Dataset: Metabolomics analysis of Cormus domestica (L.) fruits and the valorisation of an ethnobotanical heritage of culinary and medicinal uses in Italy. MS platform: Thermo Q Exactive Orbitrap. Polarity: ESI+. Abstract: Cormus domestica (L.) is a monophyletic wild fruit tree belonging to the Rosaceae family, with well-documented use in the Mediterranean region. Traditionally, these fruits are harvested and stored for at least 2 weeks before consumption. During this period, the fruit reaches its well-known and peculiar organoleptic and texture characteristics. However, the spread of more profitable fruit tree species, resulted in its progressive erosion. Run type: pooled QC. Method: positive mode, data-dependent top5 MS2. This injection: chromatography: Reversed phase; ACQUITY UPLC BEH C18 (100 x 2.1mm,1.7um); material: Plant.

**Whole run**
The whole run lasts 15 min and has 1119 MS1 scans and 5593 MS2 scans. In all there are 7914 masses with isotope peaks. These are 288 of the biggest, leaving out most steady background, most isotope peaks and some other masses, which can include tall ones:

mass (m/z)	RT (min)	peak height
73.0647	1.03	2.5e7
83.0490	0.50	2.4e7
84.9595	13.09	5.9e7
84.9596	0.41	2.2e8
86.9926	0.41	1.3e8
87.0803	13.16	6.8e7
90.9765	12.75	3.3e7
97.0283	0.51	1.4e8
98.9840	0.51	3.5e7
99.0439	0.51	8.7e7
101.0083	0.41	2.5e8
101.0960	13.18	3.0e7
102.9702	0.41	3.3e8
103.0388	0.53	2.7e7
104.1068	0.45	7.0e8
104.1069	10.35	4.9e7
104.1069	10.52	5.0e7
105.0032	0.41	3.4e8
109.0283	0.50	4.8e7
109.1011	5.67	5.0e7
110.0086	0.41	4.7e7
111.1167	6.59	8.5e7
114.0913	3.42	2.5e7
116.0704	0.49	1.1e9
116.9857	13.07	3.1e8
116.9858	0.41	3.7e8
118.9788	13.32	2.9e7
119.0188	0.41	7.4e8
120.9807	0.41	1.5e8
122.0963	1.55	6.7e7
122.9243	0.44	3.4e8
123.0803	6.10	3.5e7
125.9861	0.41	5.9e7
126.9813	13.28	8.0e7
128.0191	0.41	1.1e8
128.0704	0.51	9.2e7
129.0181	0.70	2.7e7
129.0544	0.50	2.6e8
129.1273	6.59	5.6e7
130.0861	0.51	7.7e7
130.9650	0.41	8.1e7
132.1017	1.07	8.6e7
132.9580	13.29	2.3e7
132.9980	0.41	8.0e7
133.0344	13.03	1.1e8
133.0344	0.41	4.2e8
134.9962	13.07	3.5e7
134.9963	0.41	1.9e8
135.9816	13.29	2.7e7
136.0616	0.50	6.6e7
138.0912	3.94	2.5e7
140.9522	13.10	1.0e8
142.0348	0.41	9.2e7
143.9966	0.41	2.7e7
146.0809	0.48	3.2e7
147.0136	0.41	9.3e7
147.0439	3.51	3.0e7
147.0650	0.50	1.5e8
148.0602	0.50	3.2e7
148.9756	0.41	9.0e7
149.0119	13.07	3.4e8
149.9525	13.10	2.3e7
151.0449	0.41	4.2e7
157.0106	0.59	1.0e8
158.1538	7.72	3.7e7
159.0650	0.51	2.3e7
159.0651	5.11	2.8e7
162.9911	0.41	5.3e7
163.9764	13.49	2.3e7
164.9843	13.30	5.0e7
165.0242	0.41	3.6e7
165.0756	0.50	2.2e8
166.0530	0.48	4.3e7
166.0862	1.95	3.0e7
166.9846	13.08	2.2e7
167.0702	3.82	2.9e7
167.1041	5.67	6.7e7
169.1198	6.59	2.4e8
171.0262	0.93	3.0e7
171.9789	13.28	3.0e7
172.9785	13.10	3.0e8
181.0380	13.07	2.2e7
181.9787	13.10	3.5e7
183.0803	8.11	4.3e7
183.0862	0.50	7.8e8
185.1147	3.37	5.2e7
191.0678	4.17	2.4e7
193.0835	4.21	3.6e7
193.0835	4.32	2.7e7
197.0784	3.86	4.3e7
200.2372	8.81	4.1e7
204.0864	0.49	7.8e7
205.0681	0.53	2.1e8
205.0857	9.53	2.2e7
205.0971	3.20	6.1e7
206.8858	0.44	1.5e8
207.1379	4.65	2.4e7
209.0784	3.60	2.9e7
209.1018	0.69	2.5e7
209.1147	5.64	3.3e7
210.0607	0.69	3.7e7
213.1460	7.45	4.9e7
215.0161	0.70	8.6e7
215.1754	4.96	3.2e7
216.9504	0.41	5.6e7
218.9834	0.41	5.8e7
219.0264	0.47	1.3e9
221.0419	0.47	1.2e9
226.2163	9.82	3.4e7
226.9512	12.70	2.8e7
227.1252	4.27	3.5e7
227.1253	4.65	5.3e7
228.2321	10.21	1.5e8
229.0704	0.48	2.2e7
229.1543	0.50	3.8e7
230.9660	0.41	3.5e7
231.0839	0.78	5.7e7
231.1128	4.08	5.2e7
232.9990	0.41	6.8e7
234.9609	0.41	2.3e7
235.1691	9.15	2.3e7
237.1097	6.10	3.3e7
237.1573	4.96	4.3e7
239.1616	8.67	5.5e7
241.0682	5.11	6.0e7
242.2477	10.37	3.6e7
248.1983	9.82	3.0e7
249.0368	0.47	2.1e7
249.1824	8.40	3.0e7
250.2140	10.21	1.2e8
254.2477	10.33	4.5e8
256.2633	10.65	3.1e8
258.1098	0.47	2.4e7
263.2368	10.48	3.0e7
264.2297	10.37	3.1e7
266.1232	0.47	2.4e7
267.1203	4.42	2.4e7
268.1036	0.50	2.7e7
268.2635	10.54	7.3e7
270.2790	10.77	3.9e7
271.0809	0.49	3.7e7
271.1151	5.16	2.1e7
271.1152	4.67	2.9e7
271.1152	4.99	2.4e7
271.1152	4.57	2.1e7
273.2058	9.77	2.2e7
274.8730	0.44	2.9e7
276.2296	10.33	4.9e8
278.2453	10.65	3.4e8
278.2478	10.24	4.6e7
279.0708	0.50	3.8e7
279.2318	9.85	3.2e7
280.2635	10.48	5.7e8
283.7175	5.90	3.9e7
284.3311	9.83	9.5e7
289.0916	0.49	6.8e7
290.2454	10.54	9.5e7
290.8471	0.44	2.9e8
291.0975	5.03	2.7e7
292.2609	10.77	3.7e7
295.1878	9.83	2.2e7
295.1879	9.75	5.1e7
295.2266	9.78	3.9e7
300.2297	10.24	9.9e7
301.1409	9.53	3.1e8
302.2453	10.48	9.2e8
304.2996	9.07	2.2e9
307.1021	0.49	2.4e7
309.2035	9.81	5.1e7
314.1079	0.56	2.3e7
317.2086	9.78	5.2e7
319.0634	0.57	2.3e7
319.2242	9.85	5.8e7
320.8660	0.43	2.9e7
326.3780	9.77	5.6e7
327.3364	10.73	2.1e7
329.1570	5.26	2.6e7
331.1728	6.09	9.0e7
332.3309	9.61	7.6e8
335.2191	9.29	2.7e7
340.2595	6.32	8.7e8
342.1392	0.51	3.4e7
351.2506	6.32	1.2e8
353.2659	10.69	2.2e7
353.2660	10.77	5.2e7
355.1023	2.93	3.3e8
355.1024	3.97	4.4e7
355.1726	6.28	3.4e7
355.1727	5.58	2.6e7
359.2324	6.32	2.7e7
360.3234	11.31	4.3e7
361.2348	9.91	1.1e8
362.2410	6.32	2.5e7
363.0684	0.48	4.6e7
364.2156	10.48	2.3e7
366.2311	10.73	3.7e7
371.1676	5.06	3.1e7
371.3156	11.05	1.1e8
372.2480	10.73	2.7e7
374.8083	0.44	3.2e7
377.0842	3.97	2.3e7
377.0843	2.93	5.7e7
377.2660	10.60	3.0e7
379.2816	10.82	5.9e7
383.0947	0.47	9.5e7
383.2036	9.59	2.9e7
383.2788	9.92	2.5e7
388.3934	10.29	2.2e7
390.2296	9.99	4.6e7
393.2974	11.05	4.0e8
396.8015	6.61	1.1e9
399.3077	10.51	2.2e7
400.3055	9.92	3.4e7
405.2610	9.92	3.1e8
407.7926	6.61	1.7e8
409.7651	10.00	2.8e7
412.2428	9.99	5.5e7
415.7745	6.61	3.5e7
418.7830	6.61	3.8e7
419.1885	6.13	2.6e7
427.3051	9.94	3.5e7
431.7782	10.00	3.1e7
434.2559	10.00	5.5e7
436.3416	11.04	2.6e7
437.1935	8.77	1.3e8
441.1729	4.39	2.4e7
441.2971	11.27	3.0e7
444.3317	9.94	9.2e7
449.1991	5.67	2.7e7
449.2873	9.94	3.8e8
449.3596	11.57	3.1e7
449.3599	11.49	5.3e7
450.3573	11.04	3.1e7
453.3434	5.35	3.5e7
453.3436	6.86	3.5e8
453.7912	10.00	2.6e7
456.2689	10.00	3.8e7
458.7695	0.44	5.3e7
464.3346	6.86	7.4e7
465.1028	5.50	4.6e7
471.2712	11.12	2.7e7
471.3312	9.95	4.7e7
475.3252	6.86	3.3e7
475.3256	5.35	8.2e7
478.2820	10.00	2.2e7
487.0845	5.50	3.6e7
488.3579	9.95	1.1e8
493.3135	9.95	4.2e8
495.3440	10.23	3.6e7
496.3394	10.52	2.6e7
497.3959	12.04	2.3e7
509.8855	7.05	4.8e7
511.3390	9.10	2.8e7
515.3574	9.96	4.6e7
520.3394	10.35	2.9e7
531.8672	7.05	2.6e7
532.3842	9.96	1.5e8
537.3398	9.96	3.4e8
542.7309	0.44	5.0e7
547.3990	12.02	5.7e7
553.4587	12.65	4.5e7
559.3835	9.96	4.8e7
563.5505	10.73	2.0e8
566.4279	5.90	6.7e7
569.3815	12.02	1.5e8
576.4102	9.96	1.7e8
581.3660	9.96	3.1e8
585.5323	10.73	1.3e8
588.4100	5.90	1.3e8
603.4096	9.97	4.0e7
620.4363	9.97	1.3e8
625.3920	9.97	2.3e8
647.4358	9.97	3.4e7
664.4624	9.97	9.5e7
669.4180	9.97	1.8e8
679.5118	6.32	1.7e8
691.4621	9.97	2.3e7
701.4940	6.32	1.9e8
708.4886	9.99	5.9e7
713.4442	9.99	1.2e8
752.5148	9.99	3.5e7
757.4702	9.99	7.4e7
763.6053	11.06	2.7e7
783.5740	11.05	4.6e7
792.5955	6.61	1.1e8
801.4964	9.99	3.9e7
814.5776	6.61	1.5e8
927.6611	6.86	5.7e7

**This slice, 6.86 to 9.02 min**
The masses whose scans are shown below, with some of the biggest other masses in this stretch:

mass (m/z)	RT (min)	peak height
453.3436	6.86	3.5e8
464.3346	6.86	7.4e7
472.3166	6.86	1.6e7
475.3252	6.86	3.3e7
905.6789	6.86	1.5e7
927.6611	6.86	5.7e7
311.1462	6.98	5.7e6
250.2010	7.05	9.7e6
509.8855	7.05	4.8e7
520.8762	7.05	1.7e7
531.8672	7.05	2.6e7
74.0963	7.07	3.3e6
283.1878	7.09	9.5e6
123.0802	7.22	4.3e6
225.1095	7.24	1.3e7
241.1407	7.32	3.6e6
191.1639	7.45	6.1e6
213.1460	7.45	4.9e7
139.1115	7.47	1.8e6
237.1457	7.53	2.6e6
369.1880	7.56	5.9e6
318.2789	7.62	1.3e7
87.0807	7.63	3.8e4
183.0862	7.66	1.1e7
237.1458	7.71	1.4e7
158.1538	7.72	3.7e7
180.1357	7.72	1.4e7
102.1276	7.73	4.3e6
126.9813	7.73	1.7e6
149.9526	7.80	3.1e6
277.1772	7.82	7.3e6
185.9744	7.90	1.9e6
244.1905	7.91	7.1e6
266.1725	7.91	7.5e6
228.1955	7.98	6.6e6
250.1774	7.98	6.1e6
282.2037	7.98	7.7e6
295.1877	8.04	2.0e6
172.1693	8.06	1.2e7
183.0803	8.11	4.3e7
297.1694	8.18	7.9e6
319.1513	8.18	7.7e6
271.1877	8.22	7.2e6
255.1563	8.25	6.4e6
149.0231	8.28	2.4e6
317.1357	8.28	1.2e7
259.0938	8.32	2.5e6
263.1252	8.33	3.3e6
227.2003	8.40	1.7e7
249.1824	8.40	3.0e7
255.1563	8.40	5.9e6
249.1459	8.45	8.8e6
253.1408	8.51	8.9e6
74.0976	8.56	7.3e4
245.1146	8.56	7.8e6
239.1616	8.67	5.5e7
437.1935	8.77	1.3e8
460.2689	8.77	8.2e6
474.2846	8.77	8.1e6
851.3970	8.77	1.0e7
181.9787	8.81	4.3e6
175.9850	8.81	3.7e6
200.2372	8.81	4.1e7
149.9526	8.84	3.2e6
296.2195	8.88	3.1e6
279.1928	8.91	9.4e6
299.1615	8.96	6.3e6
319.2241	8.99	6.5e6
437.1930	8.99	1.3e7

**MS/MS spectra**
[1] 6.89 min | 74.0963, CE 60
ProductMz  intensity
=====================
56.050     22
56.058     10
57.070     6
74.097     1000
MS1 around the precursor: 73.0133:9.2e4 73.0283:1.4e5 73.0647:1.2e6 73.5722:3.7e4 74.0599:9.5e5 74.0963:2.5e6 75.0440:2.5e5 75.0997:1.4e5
The ion is C4H12N+. Possibly formed in the source.

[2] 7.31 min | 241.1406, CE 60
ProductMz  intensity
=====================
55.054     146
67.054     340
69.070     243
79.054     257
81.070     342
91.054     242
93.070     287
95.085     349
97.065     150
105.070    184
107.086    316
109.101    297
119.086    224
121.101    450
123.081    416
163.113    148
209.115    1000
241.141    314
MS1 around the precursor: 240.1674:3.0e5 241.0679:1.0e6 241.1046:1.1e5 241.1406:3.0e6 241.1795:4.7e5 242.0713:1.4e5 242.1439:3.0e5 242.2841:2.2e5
Best ion formula, uncertain: C11H22NaO4+. This ion alone may not settle the call. (p = 0.75).
Peaks:
55.054 = C4H7+
67.054 = C5H7+
69.070 = C5H9+
79.054 = C6H7+
81.070 = C6H9+
91.054 = C7H7+
93.070 = C7H9+
95.085 = C7H11+
97.065 = C6H9O+
105.070 = C8H9+
107.086 = C8H11+
109.101 = C8H13+
119.086 = C9H11+
121.101 = C9H13+
123.081 = C8H11O+
209.115 = C10H18NaO3+
241.141 = C11H22NaO4+ (precursor)

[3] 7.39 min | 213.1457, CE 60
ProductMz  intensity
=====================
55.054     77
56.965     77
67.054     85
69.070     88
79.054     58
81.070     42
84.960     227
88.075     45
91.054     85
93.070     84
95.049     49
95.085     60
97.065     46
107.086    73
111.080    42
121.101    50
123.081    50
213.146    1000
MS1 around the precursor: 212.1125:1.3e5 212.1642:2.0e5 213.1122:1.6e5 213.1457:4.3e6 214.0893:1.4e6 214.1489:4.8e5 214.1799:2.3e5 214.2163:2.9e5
Unknown.

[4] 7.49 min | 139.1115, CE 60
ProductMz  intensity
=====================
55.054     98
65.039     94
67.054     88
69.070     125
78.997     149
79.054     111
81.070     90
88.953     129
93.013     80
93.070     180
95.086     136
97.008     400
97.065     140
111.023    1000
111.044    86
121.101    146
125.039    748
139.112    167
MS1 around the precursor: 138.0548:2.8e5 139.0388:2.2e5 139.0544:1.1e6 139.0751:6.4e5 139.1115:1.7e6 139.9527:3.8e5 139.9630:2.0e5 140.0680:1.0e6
The ion is C9H15O+. Much of the strong signal is not assigned to this ion. The spectrum may be mixed.

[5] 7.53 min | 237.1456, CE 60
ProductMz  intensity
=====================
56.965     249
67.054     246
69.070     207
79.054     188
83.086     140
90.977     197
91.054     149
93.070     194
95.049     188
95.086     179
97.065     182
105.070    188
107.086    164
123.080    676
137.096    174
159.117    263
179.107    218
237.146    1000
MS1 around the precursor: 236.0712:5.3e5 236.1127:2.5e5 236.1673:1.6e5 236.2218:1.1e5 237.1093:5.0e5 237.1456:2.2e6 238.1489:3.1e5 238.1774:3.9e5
The ion is C12H22NaO3+. This ion alone may not settle the call. (p = 0.95).
Peaks:
67.054 = C5H7+
69.070 = C5H9+
79.054 = C6H7+
83.086 = C6H11+
91.054 = C7H7+
93.070 = C7H9+
95.049 = C6H7O+
95.086 = C7H11+
97.065 = C6H9O+
105.070 = C8H9+
107.086 = C8H11+
123.080 = C8H11O+
137.096 = C9H13O+
159.117 = C12H15+
237.146 = C12H22NaO3+ (precursor)

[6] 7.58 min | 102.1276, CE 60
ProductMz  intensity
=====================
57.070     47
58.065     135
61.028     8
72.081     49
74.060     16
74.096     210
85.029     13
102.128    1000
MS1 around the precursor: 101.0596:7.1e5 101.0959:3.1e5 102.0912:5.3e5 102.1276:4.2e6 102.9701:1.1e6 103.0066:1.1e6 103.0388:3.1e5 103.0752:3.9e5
The ion is C6H16N+. (p = 1.00). Class: Organonitrogen compounds.
Peaks:
57.070 = C4H9+
58.065 = C3H8N+
72.081 = C4H10N+
74.096 = C4H12N+
102.128 = C6H16N+ (precursor)

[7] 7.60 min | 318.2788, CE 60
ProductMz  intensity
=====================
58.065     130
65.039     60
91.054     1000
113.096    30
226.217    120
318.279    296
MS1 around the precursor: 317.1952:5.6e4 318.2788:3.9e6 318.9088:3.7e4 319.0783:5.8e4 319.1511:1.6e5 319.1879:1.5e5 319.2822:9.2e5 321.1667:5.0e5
The ion is C21H36NO+. (p = 1.00). Class: Benzene and substituted derivatives.
Peaks:
58.065 = C3H8N+
65.039 = C5H5+
91.054 = C7H7+
226.217 = C14H28NO+
318.279 = C21H36NO+ (precursor)

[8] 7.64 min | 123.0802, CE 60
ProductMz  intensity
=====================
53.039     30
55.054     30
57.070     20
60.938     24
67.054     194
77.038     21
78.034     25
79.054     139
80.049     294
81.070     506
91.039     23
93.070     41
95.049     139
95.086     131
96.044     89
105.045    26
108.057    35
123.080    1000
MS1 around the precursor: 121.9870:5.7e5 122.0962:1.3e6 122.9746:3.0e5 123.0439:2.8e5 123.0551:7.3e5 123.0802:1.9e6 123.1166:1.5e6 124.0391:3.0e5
Likely formula C8H10O ([M+H]+, ion C8H11O+). (p = 0.93). Class: Phenols.
Peaks:
53.039 = C4H5+
55.054 = C4H7+
67.054 = C5H7+
77.038 = C6H5+
79.054 = C6H7+
81.070 = C6H9+
93.070 = C7H9+
95.049 = C6H7O+
95.086 = C7H11+
123.080 = C8H11O+ (precursor)
Possible structures for C8H10O [M+H]+ (probability):
3,4-Xylenol, Cc1ccc(O)cc1C: 6%
2-Methylbenzyl alcohol, Cc1ccccc1CO: 4%
2,4-dimethylphenol, Cc1ccc(O)c(C)c1: 4%
4-Ethylphenol, CCc1ccc(O)cc1: 4%
2,6-Xylenol, Cc1cccc(C)c1O: 4%
other: 78%

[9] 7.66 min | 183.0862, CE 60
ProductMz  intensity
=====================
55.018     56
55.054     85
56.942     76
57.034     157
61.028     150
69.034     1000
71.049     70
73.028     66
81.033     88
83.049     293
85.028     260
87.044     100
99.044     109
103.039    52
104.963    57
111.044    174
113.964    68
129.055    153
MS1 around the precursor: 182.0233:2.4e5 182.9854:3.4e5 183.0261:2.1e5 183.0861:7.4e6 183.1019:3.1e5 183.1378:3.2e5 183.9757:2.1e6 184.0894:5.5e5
[M+H]+ of C6H14O6. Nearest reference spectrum Mannitol, OCC(O)C(O)C(O)C(O)CO; the fit is partial, so an isomer is as likely. No standard was run, so an isomer is possible. Class: Organooxygen compounds.
Peaks:
55.018 = C3H3O+
55.054 = C4H7+
57.034 = C3H5O+
61.028 = C2H5O2+
69.034 = C4H5O+
71.049 = C4H7O+
73.028 = C3H5O2+
81.033 = C5H5O+
83.049 = C5H7O+
85.028 = C4H5O2+
87.044 = C4H7O2+
99.044 = C5H7O2+
103.039 = C4H7O3+
111.044 = C6H7O2+
129.055 = C6H9O3+

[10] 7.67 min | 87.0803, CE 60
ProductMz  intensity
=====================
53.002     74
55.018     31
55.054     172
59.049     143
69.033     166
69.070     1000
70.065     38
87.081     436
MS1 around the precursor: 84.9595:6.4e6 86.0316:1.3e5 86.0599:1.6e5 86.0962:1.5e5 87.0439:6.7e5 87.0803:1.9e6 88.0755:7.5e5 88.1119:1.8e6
Likely formula C5H10O ([M+H]+, ion C5H11O+). (p = 0.97).
Peaks:
55.054 = C4H7+
59.049 = C3H7O+
69.070 = C5H9+
87.081 = C5H11O+ (precursor)
Possible structures for C5H10O [M+H]+ (probability):
Cyclopentanol, OC1CCCC1: 25%
2-Methyltetrahydrofuran, CC1CCCO1: 5%
Isoprenol, C=C(C)CCO: 4%
Tetrahydropyran, C1CCOCC1: 3%
other: 63%

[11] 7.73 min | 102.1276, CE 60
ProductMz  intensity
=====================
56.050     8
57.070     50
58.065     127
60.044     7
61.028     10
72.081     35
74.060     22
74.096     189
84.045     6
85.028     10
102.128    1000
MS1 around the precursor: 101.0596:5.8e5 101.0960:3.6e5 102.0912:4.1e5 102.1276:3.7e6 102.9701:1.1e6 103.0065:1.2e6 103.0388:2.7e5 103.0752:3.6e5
Likely formula C6H15N ([M+H]+, ion C6H16N+). (p = 0.89). Class: Organonitrogen compounds.
Peaks:
57.070 = C4H9+
58.065 = C3H8N+
72.081 = C4H10N+
74.096 = C4H12N+
102.128 = C6H16N+ (precursor)
Possible structures for C6H15N [M+H]+ (probability):
Triethylamine, CCN(CC)CC: 56%
other: 44%

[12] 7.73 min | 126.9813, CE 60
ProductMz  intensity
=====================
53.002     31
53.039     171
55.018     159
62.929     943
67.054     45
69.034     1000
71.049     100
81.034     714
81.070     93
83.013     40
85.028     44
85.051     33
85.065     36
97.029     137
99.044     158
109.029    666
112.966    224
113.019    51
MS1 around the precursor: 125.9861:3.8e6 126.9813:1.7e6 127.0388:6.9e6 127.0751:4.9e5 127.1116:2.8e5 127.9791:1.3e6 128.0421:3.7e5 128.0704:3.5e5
Unassigned. The spectrum may be mixed.

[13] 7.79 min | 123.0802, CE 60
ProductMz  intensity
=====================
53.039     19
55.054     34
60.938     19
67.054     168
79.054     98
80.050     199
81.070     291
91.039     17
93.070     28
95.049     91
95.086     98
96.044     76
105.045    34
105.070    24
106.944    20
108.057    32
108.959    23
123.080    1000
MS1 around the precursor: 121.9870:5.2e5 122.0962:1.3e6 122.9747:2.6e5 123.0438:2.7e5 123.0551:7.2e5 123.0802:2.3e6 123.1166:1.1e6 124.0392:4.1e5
Likely formula C8H10O ([M+H]+, ion C8H11O+). (p = 0.93). Class: Phenols.
Peaks:
53.039 = C4H5+
55.054 = C4H7+
67.054 = C5H7+
79.054 = C6H7+
81.070 = C6H9+
93.070 = C7H9+
95.049 = C6H7O+
95.086 = C7H11+
105.070 = C8H9+
108.057 = C7H8O+•
123.080 = C8H11O+ (precursor)
Possible structures for C8H10O [M+H]+ (probability):
3,4-Xylenol, Cc1ccc(O)cc1C: 6%
2-Methylbenzyl alcohol, Cc1ccccc1CO: 4%
2,4-dimethylphenol, Cc1ccc(O)c(C)c1: 4%
4-Ethylphenol, CCc1ccc(O)cc1: 4%
2,6-Xylenol, Cc1cccc(C)c1O: 4%
other: 78%

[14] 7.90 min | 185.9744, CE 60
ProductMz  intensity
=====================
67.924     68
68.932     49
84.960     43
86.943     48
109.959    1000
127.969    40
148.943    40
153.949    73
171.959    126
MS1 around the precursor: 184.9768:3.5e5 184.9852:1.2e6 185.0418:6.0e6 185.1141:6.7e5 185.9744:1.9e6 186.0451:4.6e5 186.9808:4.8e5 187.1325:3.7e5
Reads as inorganic or metal-containing ion. (p = 0.80)

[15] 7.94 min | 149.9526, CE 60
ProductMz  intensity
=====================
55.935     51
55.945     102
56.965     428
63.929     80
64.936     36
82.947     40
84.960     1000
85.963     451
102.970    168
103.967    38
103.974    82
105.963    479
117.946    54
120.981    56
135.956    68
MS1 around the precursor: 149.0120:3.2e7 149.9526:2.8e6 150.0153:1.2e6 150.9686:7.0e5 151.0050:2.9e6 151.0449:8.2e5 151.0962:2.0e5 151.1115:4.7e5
Reads as inorganic or metal-containing ion. (p = 0.80)

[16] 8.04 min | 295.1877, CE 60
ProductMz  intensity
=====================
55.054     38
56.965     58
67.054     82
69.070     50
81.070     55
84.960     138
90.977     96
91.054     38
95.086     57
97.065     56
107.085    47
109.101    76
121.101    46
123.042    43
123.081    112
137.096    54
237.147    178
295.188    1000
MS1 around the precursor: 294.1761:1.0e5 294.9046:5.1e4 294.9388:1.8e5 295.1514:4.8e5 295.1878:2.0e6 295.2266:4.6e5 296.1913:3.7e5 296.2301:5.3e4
Small ions: 109.101 C8H13+, 97.065 C6H9O+, 95.086 C7H11+, 91.054 C7H7+, 81.070 C6H9+, 69.070 C5H9+, 67.054 C5H7+, 55.054 C4H7+. Often a marker: 91.054 (benzyl or tropylium); isomers are possible.

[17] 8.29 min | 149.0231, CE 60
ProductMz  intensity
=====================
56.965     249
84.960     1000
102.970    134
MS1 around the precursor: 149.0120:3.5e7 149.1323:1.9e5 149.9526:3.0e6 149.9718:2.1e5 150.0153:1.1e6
Probably not a sample metabolite as such: calcium adduct ion, CaC2H9N2O3+. (p = 0.76) The spectrum may be mixed.

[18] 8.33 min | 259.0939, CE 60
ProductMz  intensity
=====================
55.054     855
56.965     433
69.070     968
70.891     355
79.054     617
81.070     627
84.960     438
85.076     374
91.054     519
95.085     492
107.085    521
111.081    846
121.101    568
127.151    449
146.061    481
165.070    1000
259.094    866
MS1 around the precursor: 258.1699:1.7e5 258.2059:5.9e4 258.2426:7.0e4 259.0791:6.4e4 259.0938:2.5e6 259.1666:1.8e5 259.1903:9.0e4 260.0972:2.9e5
Best ion formula, uncertain: C13H16NaO4+. The call may need more than this one scan. (p = 0.75).
Peaks:
55.054 = C4H7+
69.070 = C5H9+
79.054 = C6H7+
81.070 = C6H9+
91.054 = C7H7+
95.085 = C7H11+
107.085 = C8H11+
111.081 = C7H11O+
121.101 = C9H13+
165.070 = C13H9+
259.094 = C13H16NaO4+ (precursor)

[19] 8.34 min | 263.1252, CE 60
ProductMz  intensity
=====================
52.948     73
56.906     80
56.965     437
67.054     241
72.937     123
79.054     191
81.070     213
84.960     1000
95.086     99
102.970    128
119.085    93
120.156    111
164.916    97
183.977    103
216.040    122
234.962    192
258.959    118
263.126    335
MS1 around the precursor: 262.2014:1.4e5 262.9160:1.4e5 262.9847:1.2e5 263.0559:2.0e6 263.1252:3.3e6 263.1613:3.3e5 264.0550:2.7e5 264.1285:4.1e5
Small ions: 119.085 C9H11+, 95.086 C7H11+, 81.070 C6H9+, 79.054 C6H7+, 67.054 C5H7+.

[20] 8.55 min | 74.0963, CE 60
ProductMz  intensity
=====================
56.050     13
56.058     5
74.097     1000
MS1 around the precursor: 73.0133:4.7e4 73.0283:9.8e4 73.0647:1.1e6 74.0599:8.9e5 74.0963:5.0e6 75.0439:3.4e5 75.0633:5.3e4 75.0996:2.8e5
The ion is C4H12N+. Possibly formed in the source.

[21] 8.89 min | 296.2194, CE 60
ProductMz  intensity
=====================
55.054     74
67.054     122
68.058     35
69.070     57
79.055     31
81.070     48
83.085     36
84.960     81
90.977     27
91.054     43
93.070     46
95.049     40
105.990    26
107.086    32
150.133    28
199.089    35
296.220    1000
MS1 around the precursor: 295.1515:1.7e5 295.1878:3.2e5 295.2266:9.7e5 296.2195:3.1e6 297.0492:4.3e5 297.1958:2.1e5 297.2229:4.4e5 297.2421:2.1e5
Small ions: 95.049 C6H7O+, 93.070 C7H9+, 91.054 C7H7+, 83.085 C6H11+, 81.070 C6H9+, 79.055 C6H7+, 69.070 C5H9+, 67.054 C5H7+, 55.054 C4H7+. Often a marker: 91.054 (benzyl or tropylium); isomers are possible.

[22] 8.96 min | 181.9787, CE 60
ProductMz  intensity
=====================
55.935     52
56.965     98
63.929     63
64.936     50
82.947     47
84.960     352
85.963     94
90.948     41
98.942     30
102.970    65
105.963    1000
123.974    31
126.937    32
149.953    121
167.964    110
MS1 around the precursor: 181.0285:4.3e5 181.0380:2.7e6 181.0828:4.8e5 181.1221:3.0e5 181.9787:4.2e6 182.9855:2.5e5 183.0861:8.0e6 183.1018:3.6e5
Reads as inorganic or metal-containing ion. (p = 0.80)

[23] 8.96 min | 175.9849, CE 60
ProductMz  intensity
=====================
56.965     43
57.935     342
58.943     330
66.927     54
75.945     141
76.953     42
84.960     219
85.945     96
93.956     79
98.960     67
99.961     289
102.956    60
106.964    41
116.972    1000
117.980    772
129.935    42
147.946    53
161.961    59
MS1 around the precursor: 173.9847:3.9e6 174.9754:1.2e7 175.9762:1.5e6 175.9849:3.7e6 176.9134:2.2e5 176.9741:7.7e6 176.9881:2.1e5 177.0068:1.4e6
Reads as inorganic or metal-containing ion. (p = 0.80)

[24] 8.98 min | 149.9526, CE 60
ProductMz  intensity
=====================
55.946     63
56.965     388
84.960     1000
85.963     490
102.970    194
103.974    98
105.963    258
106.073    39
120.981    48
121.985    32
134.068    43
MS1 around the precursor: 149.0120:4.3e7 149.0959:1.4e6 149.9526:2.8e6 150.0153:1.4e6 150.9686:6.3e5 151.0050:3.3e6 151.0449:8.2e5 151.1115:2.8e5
Reads as inorganic or metal-containing ion. (p = 0.80)

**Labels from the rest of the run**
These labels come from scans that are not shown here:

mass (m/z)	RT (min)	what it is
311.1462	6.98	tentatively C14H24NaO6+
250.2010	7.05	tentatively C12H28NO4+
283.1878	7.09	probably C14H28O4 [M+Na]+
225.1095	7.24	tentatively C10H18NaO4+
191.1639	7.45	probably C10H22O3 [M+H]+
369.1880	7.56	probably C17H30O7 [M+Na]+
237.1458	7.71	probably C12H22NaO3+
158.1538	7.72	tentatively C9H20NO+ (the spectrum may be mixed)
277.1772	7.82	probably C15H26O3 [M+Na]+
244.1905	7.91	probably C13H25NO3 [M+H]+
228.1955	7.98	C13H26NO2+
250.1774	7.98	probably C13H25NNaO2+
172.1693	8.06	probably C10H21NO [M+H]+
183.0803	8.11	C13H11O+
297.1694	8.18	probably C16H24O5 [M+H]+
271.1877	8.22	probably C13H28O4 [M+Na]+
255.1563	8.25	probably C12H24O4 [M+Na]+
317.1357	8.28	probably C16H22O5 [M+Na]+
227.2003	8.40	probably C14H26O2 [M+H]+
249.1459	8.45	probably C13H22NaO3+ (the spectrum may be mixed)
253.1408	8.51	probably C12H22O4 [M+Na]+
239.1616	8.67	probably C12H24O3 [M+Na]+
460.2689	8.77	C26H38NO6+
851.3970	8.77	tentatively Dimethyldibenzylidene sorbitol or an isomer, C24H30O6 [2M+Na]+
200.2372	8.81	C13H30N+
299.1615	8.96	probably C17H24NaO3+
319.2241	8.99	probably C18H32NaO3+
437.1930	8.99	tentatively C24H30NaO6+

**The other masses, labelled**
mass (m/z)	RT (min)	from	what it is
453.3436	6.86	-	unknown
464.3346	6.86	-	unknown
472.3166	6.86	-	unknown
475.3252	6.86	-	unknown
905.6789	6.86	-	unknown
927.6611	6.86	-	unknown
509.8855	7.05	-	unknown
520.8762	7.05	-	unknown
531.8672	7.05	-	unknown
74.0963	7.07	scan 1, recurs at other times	probably C4H12N+ (perhaps background, or a peak's tail)
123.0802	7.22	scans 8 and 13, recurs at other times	probably C8H10O [M+H]+ (perhaps background, or a peak's tail)
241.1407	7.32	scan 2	tentatively C11H22NaO4+
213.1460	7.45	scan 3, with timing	probably [M+Na]+ of the molecule that gives 191.1639 (C10H22O3)
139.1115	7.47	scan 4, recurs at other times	probably C9H15O+ (the spectrum may be mixed) (perhaps background, or a peak's tail)
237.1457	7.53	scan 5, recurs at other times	probably C12H22NaO3+ (perhaps background, or a peak's tail)
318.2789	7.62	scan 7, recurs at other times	C21H36NO+ (perhaps background, or a peak's tail)
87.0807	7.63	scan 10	probably C5H10O [M+H]+
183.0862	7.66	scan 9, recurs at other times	tentatively Mannitol or an isomer, C6H14O6 [M+H]+ (perhaps background, or a peak's tail)
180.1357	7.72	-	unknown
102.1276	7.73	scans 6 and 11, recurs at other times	probably C6H15N [M+H]+ (perhaps background, or a peak's tail)
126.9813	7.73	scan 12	unknown
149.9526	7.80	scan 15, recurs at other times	probably an inorganic or metal-containing ion (perhaps background, or a peak's tail)
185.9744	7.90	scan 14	probably an inorganic or metal-containing ion
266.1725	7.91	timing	probably [M+Na]+ of the molecule that gives 244.1905 (C13H25NO3)
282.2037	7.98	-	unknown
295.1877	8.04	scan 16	unknown
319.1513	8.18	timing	probably [M+Na]+ of the molecule that gives 297.1694 (C16H24O5)
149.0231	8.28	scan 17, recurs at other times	probably a calcium adduct ion (perhaps background, or a peak's tail)
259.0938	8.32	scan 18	tentatively C13H16NaO4+
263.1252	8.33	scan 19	unknown
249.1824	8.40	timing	probably [M+Na]+ of the molecule that gives 227.2003 (C14H26O2)
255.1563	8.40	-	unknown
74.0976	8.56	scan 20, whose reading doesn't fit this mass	unknown
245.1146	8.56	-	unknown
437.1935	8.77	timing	probably [M+Na]+ of the molecule that gives 851.3970 (tentatively Dimethyldibenzylidene sorbitol or an isomer)
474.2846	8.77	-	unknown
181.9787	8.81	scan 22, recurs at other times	probably an inorganic or metal-containing ion (perhaps background, or a peak's tail)
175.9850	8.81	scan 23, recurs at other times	probably an inorganic or metal-containing ion (perhaps background, or a peak's tail)
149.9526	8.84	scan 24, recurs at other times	probably an inorganic or metal-containing ion (perhaps background, or a peak's tail)
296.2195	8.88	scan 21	unknown
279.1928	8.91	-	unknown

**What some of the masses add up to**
- At 7.45 min, 2 masses probably come from one molecule, C10H22O3: 191.1639 [M+H]+ and 213.1460 [M+Na]+.
- At 7.91 min, 2 masses probably come from one molecule, C13H25NO3: 244.1905 [M+H]+ and 266.1725 [M+Na]+.
- At 8.18 min, 2 masses probably come from one molecule, C16H24O5: 297.1694 [M+H]+ and 319.1513 [M+Na]+.
- At 8.40 min, 2 masses probably come from one molecule, C14H26O2: 227.2003 [M+H]+ and 249.1824 [M+Na]+.
- At 8.77 min, 2 masses probably come from one molecule, tentatively Dimethyldibenzylidene sorbitol or an isomer (C24H30O6): 851.3970 [2M+Na]+ and 437.1935 [M+Na]+.